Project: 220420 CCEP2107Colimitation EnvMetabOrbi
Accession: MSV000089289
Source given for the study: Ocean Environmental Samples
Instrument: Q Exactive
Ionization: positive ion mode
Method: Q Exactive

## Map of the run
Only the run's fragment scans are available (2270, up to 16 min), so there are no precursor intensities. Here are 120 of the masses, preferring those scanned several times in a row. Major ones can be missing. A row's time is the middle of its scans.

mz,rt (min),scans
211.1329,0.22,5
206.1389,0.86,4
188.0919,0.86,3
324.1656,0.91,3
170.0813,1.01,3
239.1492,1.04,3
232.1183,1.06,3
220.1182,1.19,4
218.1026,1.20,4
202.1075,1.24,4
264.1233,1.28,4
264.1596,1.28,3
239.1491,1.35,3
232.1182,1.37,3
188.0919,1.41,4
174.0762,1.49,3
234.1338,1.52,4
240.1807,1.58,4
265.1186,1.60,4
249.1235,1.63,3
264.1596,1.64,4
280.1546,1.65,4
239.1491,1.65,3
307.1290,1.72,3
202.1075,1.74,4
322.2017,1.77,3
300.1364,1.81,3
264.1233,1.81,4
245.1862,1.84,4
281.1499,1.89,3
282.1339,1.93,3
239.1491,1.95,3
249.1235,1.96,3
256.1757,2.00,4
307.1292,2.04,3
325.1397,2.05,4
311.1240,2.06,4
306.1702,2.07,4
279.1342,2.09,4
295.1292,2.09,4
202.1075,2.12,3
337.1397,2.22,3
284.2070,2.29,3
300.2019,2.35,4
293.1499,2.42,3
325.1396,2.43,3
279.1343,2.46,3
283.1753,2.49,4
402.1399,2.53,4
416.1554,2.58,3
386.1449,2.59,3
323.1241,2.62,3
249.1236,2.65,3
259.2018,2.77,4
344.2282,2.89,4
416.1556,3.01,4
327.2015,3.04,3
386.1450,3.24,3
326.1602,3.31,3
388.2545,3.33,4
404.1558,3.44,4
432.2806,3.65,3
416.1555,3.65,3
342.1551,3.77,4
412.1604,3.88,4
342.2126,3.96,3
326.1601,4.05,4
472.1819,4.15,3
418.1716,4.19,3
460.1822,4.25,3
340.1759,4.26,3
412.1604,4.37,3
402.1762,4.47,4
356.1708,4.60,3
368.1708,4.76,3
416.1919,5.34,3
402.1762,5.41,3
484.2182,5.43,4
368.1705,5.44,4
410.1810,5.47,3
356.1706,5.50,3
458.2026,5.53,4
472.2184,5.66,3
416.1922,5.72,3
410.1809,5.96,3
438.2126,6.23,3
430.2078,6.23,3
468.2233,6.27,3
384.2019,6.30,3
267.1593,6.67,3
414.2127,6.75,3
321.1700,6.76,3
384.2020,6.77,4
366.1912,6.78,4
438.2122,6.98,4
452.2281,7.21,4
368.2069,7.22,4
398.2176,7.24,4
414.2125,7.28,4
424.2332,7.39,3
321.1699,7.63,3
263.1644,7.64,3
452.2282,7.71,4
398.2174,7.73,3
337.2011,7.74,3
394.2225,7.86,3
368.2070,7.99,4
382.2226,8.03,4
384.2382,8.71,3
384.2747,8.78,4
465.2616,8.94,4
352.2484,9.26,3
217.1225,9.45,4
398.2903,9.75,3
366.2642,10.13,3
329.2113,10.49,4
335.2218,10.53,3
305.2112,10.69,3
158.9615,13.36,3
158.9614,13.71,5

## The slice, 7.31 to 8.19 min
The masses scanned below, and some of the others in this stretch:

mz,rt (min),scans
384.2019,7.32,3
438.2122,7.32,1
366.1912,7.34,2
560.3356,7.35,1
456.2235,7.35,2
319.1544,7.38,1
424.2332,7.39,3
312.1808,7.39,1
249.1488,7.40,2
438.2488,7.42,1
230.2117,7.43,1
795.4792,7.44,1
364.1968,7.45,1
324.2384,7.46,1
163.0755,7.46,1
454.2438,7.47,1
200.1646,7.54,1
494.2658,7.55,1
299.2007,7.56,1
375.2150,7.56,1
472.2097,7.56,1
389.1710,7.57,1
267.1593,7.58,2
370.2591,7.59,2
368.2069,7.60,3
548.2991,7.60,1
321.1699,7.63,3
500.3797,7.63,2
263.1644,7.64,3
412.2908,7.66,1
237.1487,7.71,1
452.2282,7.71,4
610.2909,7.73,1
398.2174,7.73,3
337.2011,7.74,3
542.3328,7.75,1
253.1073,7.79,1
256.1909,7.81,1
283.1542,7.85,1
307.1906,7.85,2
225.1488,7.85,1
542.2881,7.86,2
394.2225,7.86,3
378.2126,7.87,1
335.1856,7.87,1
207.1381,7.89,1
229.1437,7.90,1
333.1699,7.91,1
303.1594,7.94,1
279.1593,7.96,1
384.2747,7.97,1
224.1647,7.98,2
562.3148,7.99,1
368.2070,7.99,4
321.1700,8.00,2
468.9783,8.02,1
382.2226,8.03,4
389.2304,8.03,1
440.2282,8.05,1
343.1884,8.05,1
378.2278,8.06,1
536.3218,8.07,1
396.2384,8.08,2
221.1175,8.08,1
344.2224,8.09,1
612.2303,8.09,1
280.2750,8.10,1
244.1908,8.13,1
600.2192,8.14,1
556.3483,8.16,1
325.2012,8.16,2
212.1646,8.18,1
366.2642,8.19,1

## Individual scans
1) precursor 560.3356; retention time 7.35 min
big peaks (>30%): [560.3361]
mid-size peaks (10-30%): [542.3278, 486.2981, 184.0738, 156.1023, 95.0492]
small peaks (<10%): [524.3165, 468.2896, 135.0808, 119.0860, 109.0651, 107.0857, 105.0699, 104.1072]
By mass alone: 156.1023 C8H14NO2+, 135.0808 C9H11O+, 119.0860 C9H11+, 109.0651 C7H9O+, 107.0857 C8H11+, 105.0699 C8H9+, 104.1072 C5H14NO+, 95.0492 C6H7O+. Commonly read as 104.1072 (choline), though other structures fit. No formula scored well. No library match.

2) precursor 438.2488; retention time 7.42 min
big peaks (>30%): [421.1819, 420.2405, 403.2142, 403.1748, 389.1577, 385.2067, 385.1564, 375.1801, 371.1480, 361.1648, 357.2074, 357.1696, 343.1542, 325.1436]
Composition C23H36NO7+; not identified further. Confidence 0.96.
Fragment ions: 325.1436 C20H21O4+; 343.1542 C20H23O5+; 357.1696 C21H25O5+; 357.2074 C22H29O4+; 361.1648 C20H25O6+; 375.1801 C21H27O6+

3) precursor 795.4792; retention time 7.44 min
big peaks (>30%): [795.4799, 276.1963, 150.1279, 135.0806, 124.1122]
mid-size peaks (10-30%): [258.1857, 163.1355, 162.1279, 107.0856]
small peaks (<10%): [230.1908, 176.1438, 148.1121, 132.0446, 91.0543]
By mass alone: 162.1279 C11H16N+, 150.1279 C10H16N+, 148.1121 C10H14N+, 135.0806 C9H11O+, 124.1122 C8H14N+, 107.0856 C8H11+, 91.0543 C7H7+. No formula scored well. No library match.

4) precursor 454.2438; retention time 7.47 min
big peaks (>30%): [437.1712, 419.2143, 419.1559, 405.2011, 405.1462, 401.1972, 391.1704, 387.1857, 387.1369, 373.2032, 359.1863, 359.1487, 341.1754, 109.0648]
Ion C23H36NO8+, likely [M+NH4]+ of C23H32O8; structure open. Confidence 0.95.
Fragment ions: 109.0648 C7H9O+; 341.1754 C21H25O4+; 359.1487 C20H23O6+; 359.1863 C21H27O5+; 401.1972 C23H29O6+ loss of 2 H2O + NH3

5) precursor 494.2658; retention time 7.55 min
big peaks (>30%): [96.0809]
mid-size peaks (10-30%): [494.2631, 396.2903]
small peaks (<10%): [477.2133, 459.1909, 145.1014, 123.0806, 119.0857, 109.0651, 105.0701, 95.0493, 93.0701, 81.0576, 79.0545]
Neutral losses: H3PO4 to 396.2903. By mass alone: 145.1014 C11H13+, 123.0806 C8H11O+, 119.0857 C9H11+, 109.0651 C7H9O+, 105.0701 C8H9+, 96.0809 C6H10N+, 95.0493 C6H7O+, 93.0701 C7H9+, 79.0545 C6H7+. No formula scored well. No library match.

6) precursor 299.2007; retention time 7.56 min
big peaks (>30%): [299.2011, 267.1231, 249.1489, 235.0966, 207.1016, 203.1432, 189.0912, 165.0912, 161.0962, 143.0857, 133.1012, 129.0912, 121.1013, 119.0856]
Composition C20H27O2+; not identified further. Confidence 0.98.
Fragment ions: 119.0856 C9H11+ loss of C11H16O2; 121.1013 C9H13+ loss of C11H14O2; 129.0912 C7H13O2+ loss of C13H14; 133.1012 C10H13+ loss of C10H14O2; 143.0857 C11H11+ loss of C9H16O2; 161.0962 C11H13O+ loss of C9H14O; 165.0912 C10H13O2+ loss of C10H14; 189.0912 C12H13O2+ loss of C8H14; 203.1432 C14H19O+ loss of C6H8O; 299.2011 C20H27O2+ (precursor)

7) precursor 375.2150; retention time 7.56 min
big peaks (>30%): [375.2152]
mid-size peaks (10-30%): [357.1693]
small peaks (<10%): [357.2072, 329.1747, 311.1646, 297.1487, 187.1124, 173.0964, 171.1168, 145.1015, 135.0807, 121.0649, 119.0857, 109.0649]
Tentative composition C20H32NaO5+. This ion alone may not settle the call. Confidence 0.58.
Fragment ions: 109.0649 C7H9O+; 119.0857 C9H11+; 121.0649 C8H9O+; 135.0807 C9H11O+; 145.1015 C11H13+; 171.1168 C13H15+; 173.0964 C12H13O+; 187.1124 C13H15O+; 375.2152 C20H32NaO5+ (precursor)

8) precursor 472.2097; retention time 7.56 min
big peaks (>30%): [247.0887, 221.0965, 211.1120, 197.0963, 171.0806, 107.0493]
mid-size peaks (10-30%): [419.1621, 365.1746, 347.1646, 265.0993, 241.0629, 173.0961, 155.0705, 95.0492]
Tentative composition C23H35ClNO7+. Confidence 0.65.
Fragment ions: 95.0492 C6H7O+; 107.0493 C7H7O+; 155.0705 C8H11O3+; 171.0806 C12H11O+; 173.0961 C12H13O+; 197.0963 C14H13O+; 211.1120 C15H15O+; 221.0965 C16H13O+; 241.0629 C12H14ClO3+; 247.0887 C15H16ClO+; 265.0993 C15H18ClO2+; 347.1646 C20H26ClNO2+•; 419.1621 C23H28ClO5+ loss of 2 H2O + NH3

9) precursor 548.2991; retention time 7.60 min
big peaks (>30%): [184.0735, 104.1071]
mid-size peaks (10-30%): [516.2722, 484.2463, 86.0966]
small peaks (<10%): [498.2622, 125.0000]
Tentative composition C26H47NO9P+. This spectrum alone may not be enough to confirm it. Confidence 0.66.
Fragment ions: 86.0966 C5H12N+; 104.1071 C5H14NO+; 125.0000 C2H6O4P+; 184.0735 C5H15NO4P+; 484.2463 C24H39NO7P+; 498.2622 C25H41NO7P+; 516.2722 C25H43NO8P+ loss of CH4O

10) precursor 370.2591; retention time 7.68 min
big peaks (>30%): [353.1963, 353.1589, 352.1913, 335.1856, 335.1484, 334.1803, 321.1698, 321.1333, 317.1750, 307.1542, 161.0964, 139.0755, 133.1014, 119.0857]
Composition C20H36NO5+; not identified further. A better scan would help confirm this. Confidence 0.97.
Fragment ions: 119.0857 C9H11+; 133.1014 C10H13+; 139.0755 C8H11O2+; 161.0964 C11H13O+

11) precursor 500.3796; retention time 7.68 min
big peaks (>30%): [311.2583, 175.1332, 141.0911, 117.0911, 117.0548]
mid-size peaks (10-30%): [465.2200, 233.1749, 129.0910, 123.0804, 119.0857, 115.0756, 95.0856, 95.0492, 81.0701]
[M+NH4]+ of C24H50O9; probably PPG (8), CC(O)COC(C)COC(C)COC(C)COC(C)COC(C)COC(C)COC(C)CO or a near isomer. Confidence 0.79.
Fragment ions: 81.0701 C6H9+; 95.0492 C6H7O+; 95.0856 C7H11+; 115.0756 C6H11O2+; 117.0548 C5H9O3+; 117.0911 C6H13O2+; 119.0857 C9H11+; 123.0804 C8H11O+; 129.0910 C7H13O2+; 141.0911 C8H13O2+; 175.1332 C9H19O3+; 233.1749 C12H25O4+
Ranked candidates for C24H50O9 [M+NH4]+: PPG (8), CC(O)COC(C)COC(C)COC(C)COC(C)COC(C)COC(C)COC(C)CO: 29%; something else: 71%

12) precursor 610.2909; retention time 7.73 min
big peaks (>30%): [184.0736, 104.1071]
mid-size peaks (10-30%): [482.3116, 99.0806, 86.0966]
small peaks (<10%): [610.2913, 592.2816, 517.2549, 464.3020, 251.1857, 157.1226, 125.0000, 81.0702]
By mass alone: 104.1071 C5H14NO+, 99.0806 C6H11O+, 86.0966 C5H12N+. Commonly read as 104.1071 (choline), though other structures fit. No formula scored well. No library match.

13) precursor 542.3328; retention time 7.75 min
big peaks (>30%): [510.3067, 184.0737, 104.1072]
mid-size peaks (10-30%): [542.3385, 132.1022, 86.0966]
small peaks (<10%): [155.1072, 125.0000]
Neutral losses: CH4O to 510.3067. By mass alone: 132.1022 C6H14NO2+, 104.1072 C5H14NO+, 86.0966 C5H12N+. Commonly read as 104.1072 (choline), though other structures fit. No formula scored well. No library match.

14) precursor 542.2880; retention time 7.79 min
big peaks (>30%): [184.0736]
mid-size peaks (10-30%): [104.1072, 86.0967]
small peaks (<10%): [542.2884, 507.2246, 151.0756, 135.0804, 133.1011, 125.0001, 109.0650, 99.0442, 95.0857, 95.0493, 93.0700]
Tentative formulas, best first: C27H45NO8P+ 0.85. If right, neutral C27H44NO8P, [M+H]+. Assuming C27H45NO8P+: fragment formulas: 184.0736 C5H15NO4P+, 125.0001 C2H6O4P+, 104.1072 C5H14NO+, 86.0967 C5H12N+. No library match.

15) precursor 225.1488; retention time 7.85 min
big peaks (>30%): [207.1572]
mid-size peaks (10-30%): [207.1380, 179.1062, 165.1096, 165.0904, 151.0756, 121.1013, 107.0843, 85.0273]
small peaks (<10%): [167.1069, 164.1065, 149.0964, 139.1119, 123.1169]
Ion C13H21O3+, likely [M+H]+ of C13H20O3; structure open.

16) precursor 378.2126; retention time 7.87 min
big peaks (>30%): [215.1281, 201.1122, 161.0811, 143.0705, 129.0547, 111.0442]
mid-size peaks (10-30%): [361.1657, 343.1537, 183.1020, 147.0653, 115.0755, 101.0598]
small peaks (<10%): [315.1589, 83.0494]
[M+NH4]+ of C17H28O8; a weak lead is 9-[2-(5-carboxypentanoyloxy)ethoxy]-9-oxononanoic acid, O=C(O)CCCCCCCC(=O)OCCOC(=O)CCCCC(=O)O or something close to it. Confidence 0.50.
Fragment ions: 83.0494 C5H7O+; 101.0598 C5H9O2+; 111.0442 C6H7O2+; 115.0755 C6H11O2+; 129.0547 C6H9O3+; 143.0705 C7H11O3+; 147.0653 C6H11O4+; 161.0811 C7H13O4+; 183.1020 C10H15O3+ loss of C7H17NO5; 201.1122 C10H17O4+ loss of C7H15NO4; 215.1281 C11H19O4+ loss of C6H13NO4

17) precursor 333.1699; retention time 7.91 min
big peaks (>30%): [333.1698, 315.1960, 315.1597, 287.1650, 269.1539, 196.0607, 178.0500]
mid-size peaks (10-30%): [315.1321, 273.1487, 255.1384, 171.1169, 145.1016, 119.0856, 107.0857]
Composition C19H25O5+; not identified further. Confidence 0.94.
Fragment ions: 107.0857 C8H11+; 119.0856 C9H11+; 145.1016 C11H13+ loss of C8H12O5; 171.1169 C13H15+ loss of C6H10O5; 255.1384 C17H19O2+ loss of C2H6O3; 269.1539 C18H21O2+ loss of CH2O2 + H2O; 273.1487 C17H21O3+ loss of C2H4O2; 287.1650 C18H23O3+ loss of CH2O2; 315.1597 C19H23O4+ loss of H2O; 333.1698 C19H25O5+ (precursor)

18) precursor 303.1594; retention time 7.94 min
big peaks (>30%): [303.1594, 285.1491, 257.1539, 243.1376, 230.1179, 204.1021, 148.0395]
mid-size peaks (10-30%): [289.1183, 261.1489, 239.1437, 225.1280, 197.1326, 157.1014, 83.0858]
Tentative composition C18H23O4+. Confidence 0.89.
Fragment ions: 83.0858 C6H11+; 157.1014 C12H13+ loss of C6H10O4; 197.1326 C15H17+ loss of C3H6O4; 225.1280 C16H17O+ loss of C2H6O3; 239.1437 C17H19O+ loss of CH2O2 + H2O; 243.1376 C16H19O2+ loss of C2H4O2; 257.1539 C17H21O2+ loss of CH2O2; 261.1489 C16H21O3+ loss of C2H2O; 285.1491 C18H21O3+ loss of H2O; 303.1594 C18H23O4+ (precursor)

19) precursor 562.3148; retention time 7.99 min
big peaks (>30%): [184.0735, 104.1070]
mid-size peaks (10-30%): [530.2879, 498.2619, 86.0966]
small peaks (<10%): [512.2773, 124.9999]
Neutral losses: CH4O to 530.2879. Tentative formulas, best first: C27H49NO9P+ 0.67. If right, neutral C27H48NO9P, [M+H]+. Assuming C27H49NO9P+: fragment formulas: 530.2879 C26H45NO8P+, 512.2773 C26H43NO7P+, 498.2619 C25H41NO7P+, 184.0735 C5H15NO4P+, 124.9999 C2H6O4P+, 104.1070 C5H14NO+, 86.0966 C5H12N+. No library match.

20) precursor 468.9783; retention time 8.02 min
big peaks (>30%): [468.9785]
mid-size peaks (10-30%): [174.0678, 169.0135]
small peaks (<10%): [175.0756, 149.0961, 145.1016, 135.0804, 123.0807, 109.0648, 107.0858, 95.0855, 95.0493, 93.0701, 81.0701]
By mass alone: 149.0961 C10H13O+, 145.1016 C11H13+, 135.0804 C9H11O+, 123.0807 C8H11O+, 109.0648 C7H9O+, 107.0858 C8H11+, 95.0855 C7H11+, 95.0493 C6H7O+, 93.0701 C7H9+, 81.0701 C6H9+. No formula scored well. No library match.

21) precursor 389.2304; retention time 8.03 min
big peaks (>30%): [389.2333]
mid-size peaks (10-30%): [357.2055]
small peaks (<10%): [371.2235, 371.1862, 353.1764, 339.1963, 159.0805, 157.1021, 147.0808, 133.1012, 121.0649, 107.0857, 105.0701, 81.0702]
Neutral losses: CH4O to 357.2055. By mass alone: 133.1012 C10H13+, 121.0649 C8H9O+, 107.0857 C8H11+, 105.0701 C8H9+, 81.0702 C6H9+. No formula scored well. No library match.

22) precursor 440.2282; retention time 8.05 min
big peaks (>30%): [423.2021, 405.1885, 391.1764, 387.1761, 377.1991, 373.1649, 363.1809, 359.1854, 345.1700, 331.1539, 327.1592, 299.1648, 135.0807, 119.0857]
Ion C22H34NO8+, likely [M+NH4]+ of C22H30O8; structure open. Confidence 0.98.
Fragment ions: 119.0857 C9H11+; 135.0807 C9H11O+; 299.1648 C19H23O3+; 327.1592 C20H23O4+; 331.1539 C19H23O5+; 345.1700 C20H25O5+; 359.1854 C21H27O5+; 363.1809 C20H27O6+ loss of C2H7NO2; 373.1649 C21H25O6+; 391.1764 C21H27O7+; 423.2021 C22H31O8+ loss of NH3

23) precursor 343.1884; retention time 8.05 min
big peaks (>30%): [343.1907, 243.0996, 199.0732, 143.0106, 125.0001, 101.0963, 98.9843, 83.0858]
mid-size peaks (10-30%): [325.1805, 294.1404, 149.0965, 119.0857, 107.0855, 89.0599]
Tentatively bis(2-butoxyethyl) 2-hydroxyethyl phosphate, CCCCOCCOP(=O)(OCCO)OCCOCCCC (C14H31O7P, [M+H]+). Confidence 0.58. Class: Organic phosphoric acids and derivatives.
Fragment ions: 83.0858 C6H11+; 89.0599 C4H9O2+; 98.9843 H4O4P+; 101.0963 C6H13O+; 107.0855 C8H11+; 119.0857 C9H11+; 125.0001 C2H6O4P+; 143.0106 C2H8O5P+; 149.0965 C10H13O+; 199.0732 C6H16O5P+ loss of C8H16O2; 243.0996 C8H20O6P+ loss of C6H12O; 343.1907 C14H32O7P+ (precursor)
Ranked candidates for C14H31O7P [M+H]+: bis(2-butoxyethyl) 2-hydroxyethyl phosphate, CCCCOCCOP(=O)(OCCO)OCCOCCCC: 58%; CCCCOCCOCCOP(=O)(O)OCCOCCCC (in silico): 5%; something else: 37%

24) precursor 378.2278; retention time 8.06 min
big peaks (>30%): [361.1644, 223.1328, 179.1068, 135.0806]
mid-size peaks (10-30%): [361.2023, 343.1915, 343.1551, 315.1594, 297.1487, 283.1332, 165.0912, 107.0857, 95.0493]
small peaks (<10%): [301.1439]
[M+NH4]+ of C21H28O5; a weak lead is CC(C)(c1ccc(OCCO)cc1)c1ccc(OCCOCCO)cc1 or something close to it. Confidence 0.51.
Fragment ions: 95.0493 C6H7O+; 107.0857 C8H11+; 135.0806 C9H11O+; 165.0912 C10H13O2+; 179.1068 C11H15O2+ loss of C10H17NO3; 223.1328 C13H19O3+ loss of C8H13NO2; 283.1332 C18H19O3+; 297.1487 C19H21O3+; 301.1439 C18H21O4+; 315.1594 C19H23O4+; 343.1915 C21H27O4+ loss of H2O + NH3; 361.2023 C21H29O5+ loss of NH3
Ranked candidates for C21H28O5 [M+NH4]+: CC(C)(c1ccc(OCCO)cc1)c1ccc(OCCOCCO)cc1: 24%; something else: 76%

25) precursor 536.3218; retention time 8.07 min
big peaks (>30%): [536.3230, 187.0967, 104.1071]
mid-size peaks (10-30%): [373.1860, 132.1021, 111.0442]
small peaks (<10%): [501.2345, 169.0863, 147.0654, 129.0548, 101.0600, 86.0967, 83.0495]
Tentative formulas, best first: C29H46NO8+ 0.81. Assuming C29H46NO8+: fragment formulas: 373.1860 C18H29O8+, 187.0967 C9H15O4+, 169.0863 C9H13O3+, 129.0548 C6H9O3+, 111.0442 C6H7O2+, 101.0600 C5H9O2+. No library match.

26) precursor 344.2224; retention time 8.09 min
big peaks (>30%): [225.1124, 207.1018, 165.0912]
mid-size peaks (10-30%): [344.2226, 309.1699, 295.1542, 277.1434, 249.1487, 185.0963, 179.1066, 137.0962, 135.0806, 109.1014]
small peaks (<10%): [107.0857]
Tentative composition C21H30NO3+. Confidence 0.86.
Fragment ions: 107.0857 C8H11+; 109.1014 C8H13+; 135.0806 C9H11O+; 137.0962 C9H13O+; 165.0912 C10H13O2+ loss of C11H17NO; 179.1066 C11H15O2+ loss of C10H15NO; 185.0963 C13H13O+ loss of C8H17NO2; 207.1018 C12H15O3+ loss of C9H15N; 249.1487 C15H21O3+ loss of C6H9N; 344.2226 C21H30NO3+ (precursor)

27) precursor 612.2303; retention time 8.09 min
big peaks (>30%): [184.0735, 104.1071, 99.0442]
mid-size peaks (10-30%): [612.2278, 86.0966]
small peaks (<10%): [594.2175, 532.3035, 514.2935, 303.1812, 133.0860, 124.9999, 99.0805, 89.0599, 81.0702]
Tentative formulas, best first: C28H38NO14+ 0.64. Assuming C28H38NO14+: fragments: 133.0860 C6H13O3+, 104.1071 C5H14NO+, 99.0442 C5H7O2+, 89.0599 C4H9O2+, 86.0966 C5H12N+. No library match.

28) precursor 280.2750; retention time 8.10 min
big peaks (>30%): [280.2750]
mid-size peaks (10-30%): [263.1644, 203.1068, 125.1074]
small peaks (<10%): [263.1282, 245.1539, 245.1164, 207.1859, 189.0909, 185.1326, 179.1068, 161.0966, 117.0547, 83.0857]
By mass alone: 125.1074 C7H13N2+, 83.0857 C6H11+. No formula scored well. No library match.

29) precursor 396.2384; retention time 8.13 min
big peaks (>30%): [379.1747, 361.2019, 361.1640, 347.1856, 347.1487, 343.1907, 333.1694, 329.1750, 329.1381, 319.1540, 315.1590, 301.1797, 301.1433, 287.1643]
Ion C21H34NO6+, likely [M+NH4]+ of C21H30O6; structure open. Confidence 0.97.
Fragment ions: 287.1643 C18H23O3+; 301.1433 C18H21O4+; 301.1797 C19H25O3+; 315.1590 C19H23O4+; 319.1540 C18H23O5+; 329.1750 C20H25O4+; 333.1694 C19H25O5+; 343.1907 C21H27O4+ loss of 2 H2O + NH3; 347.1856 C20H27O5+; 361.2019 C21H29O5+ loss of H2O + NH3

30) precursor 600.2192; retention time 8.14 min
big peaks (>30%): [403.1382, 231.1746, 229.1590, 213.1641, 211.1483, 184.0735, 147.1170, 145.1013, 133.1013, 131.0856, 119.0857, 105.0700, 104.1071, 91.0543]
By mass alone: 147.1170 C11H15+, 145.1013 C11H13+, 133.1013 C10H13+, 131.0856 C10H11+, 119.0857 C9H11+, 105.0700 C8H9+, 104.1071 C5H14NO+, 91.0543 C7H7+. Commonly read as 104.1071 (choline), 91.0543 (benzyl or tropylium), though other structures fit. Tentative formulas, best first: C29H34N3O11+ 0.22. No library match.

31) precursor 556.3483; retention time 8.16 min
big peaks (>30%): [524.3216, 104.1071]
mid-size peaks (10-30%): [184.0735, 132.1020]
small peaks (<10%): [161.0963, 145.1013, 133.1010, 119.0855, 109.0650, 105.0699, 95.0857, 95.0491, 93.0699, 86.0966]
Neutral losses: CH4O to 524.3216. Tentative formulas, best first: C29H50NO9+ 0.82. Assuming C29H50NO9+: assigned ions: 524.3216 C28H46NO8+, 161.0963 C11H13O+, 133.1010 C10H13+, 132.1020 C6H14NO2+, 119.0855 C9H11+, 109.0650 C7H9O+, 104.1071 C5H14NO+, 95.0857 C7H11+, 95.0491 C6H7O+, 86.0966 C5H12N+. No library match.

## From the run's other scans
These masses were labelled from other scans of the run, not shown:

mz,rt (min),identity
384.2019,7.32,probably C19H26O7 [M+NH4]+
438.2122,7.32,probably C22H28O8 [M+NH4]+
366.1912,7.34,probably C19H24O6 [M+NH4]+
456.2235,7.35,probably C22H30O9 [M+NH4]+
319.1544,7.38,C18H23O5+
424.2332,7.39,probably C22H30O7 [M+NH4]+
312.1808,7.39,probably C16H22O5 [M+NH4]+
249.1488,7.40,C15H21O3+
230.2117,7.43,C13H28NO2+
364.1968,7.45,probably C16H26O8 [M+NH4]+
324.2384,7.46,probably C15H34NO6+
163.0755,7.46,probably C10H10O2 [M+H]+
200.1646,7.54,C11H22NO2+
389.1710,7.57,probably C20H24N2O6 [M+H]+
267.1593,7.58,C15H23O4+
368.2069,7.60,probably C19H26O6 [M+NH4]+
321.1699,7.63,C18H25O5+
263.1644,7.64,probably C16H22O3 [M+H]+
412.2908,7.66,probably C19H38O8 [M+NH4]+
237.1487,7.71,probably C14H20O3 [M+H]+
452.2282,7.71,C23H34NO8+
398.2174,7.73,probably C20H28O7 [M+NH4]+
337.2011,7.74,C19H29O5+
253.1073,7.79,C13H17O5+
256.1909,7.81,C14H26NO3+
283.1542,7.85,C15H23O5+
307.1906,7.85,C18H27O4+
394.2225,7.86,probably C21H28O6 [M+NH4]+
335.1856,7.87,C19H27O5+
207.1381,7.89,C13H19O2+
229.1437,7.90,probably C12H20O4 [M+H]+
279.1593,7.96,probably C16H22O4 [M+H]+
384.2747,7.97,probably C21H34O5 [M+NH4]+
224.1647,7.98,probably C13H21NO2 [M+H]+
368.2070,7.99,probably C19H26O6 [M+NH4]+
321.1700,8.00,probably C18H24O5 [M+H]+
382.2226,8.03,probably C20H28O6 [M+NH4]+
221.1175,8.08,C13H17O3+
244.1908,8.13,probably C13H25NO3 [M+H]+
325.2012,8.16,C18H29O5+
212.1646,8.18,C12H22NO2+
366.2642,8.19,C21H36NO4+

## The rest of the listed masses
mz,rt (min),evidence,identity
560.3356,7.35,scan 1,unknown
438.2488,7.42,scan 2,C23H36NO7+
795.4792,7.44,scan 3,unknown
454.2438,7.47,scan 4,probably C23H32O8 [M+NH4]+
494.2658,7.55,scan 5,unknown
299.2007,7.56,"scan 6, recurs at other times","C20H27O2+ (perhaps background, or a peak's tail)"
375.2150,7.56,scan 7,tentatively C20H32NaO5+
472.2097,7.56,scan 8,tentatively C23H35ClNO7+
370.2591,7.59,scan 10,probably C20H36NO5+
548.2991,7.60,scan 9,tentatively C26H47NO9P+
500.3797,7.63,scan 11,"likely PPG (8) or an isomer, C24H50O9 [M+NH4]+, usually a lab contaminant"
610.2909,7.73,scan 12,unknown
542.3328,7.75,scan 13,unknown
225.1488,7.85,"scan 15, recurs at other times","probably C13H20O3 [M+H]+ (perhaps background, or a peak's tail)"
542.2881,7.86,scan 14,unknown
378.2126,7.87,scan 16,"tentatively 9-[2-(5-carboxypentanoyloxy)ethoxy]-9-oxononanoic acid or an isomer, C17H28O8 [M+NH4]+, usually a lab contaminant"
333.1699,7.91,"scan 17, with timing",probably [M+H-H2O]+ of the molecule that gives 368.2070 (C19H26O6)
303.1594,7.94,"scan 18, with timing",probably [M+H-H2O]+ of the molecule that gives 321.1700 (C18H24O5)
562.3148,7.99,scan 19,unknown
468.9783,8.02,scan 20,unknown
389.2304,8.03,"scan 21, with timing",probably [M+Na]+ of the molecule that gives 384.2747 (C21H34O5)
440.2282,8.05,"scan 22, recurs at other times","probably C22H30O8 [M+NH4]+ (perhaps background, or a peak's tail)"
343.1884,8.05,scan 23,"tentatively bis(2-butoxyethyl) 2-hydroxyethyl phosphate, C14H31O7P [M+H]+, usually a lab contaminant"
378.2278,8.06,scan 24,"tentatively CC(C)(c1ccc(OCCO)cc1)c1ccc(OCCOCCO)cc1 or an isomer, C21H28O5 [M+NH4]+, usually a lab contaminant"
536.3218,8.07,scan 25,unknown
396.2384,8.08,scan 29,probably C21H30O6 [M+NH4]+
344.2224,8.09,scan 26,tentatively C21H30NO3+
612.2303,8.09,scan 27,unknown
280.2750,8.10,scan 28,unknown
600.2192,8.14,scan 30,unknown
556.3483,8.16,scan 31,unknown

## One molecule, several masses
- At 7.97 min, 2 masses probably come from one molecule, C21H34O5: 384.2747 [M+NH4]+ and 389.2304 [M+Na]+.
- At 7.99 min, 2 masses probably come from one molecule, C19H26O6: 368.2070 [M+NH4]+ and 333.1699 [M+H-H2O]+.
- At 8.00 min, 2 masses probably come from one molecule, C18H24O5: 321.1700 [M+H]+ and 303.1594 [M+H-H2O]+.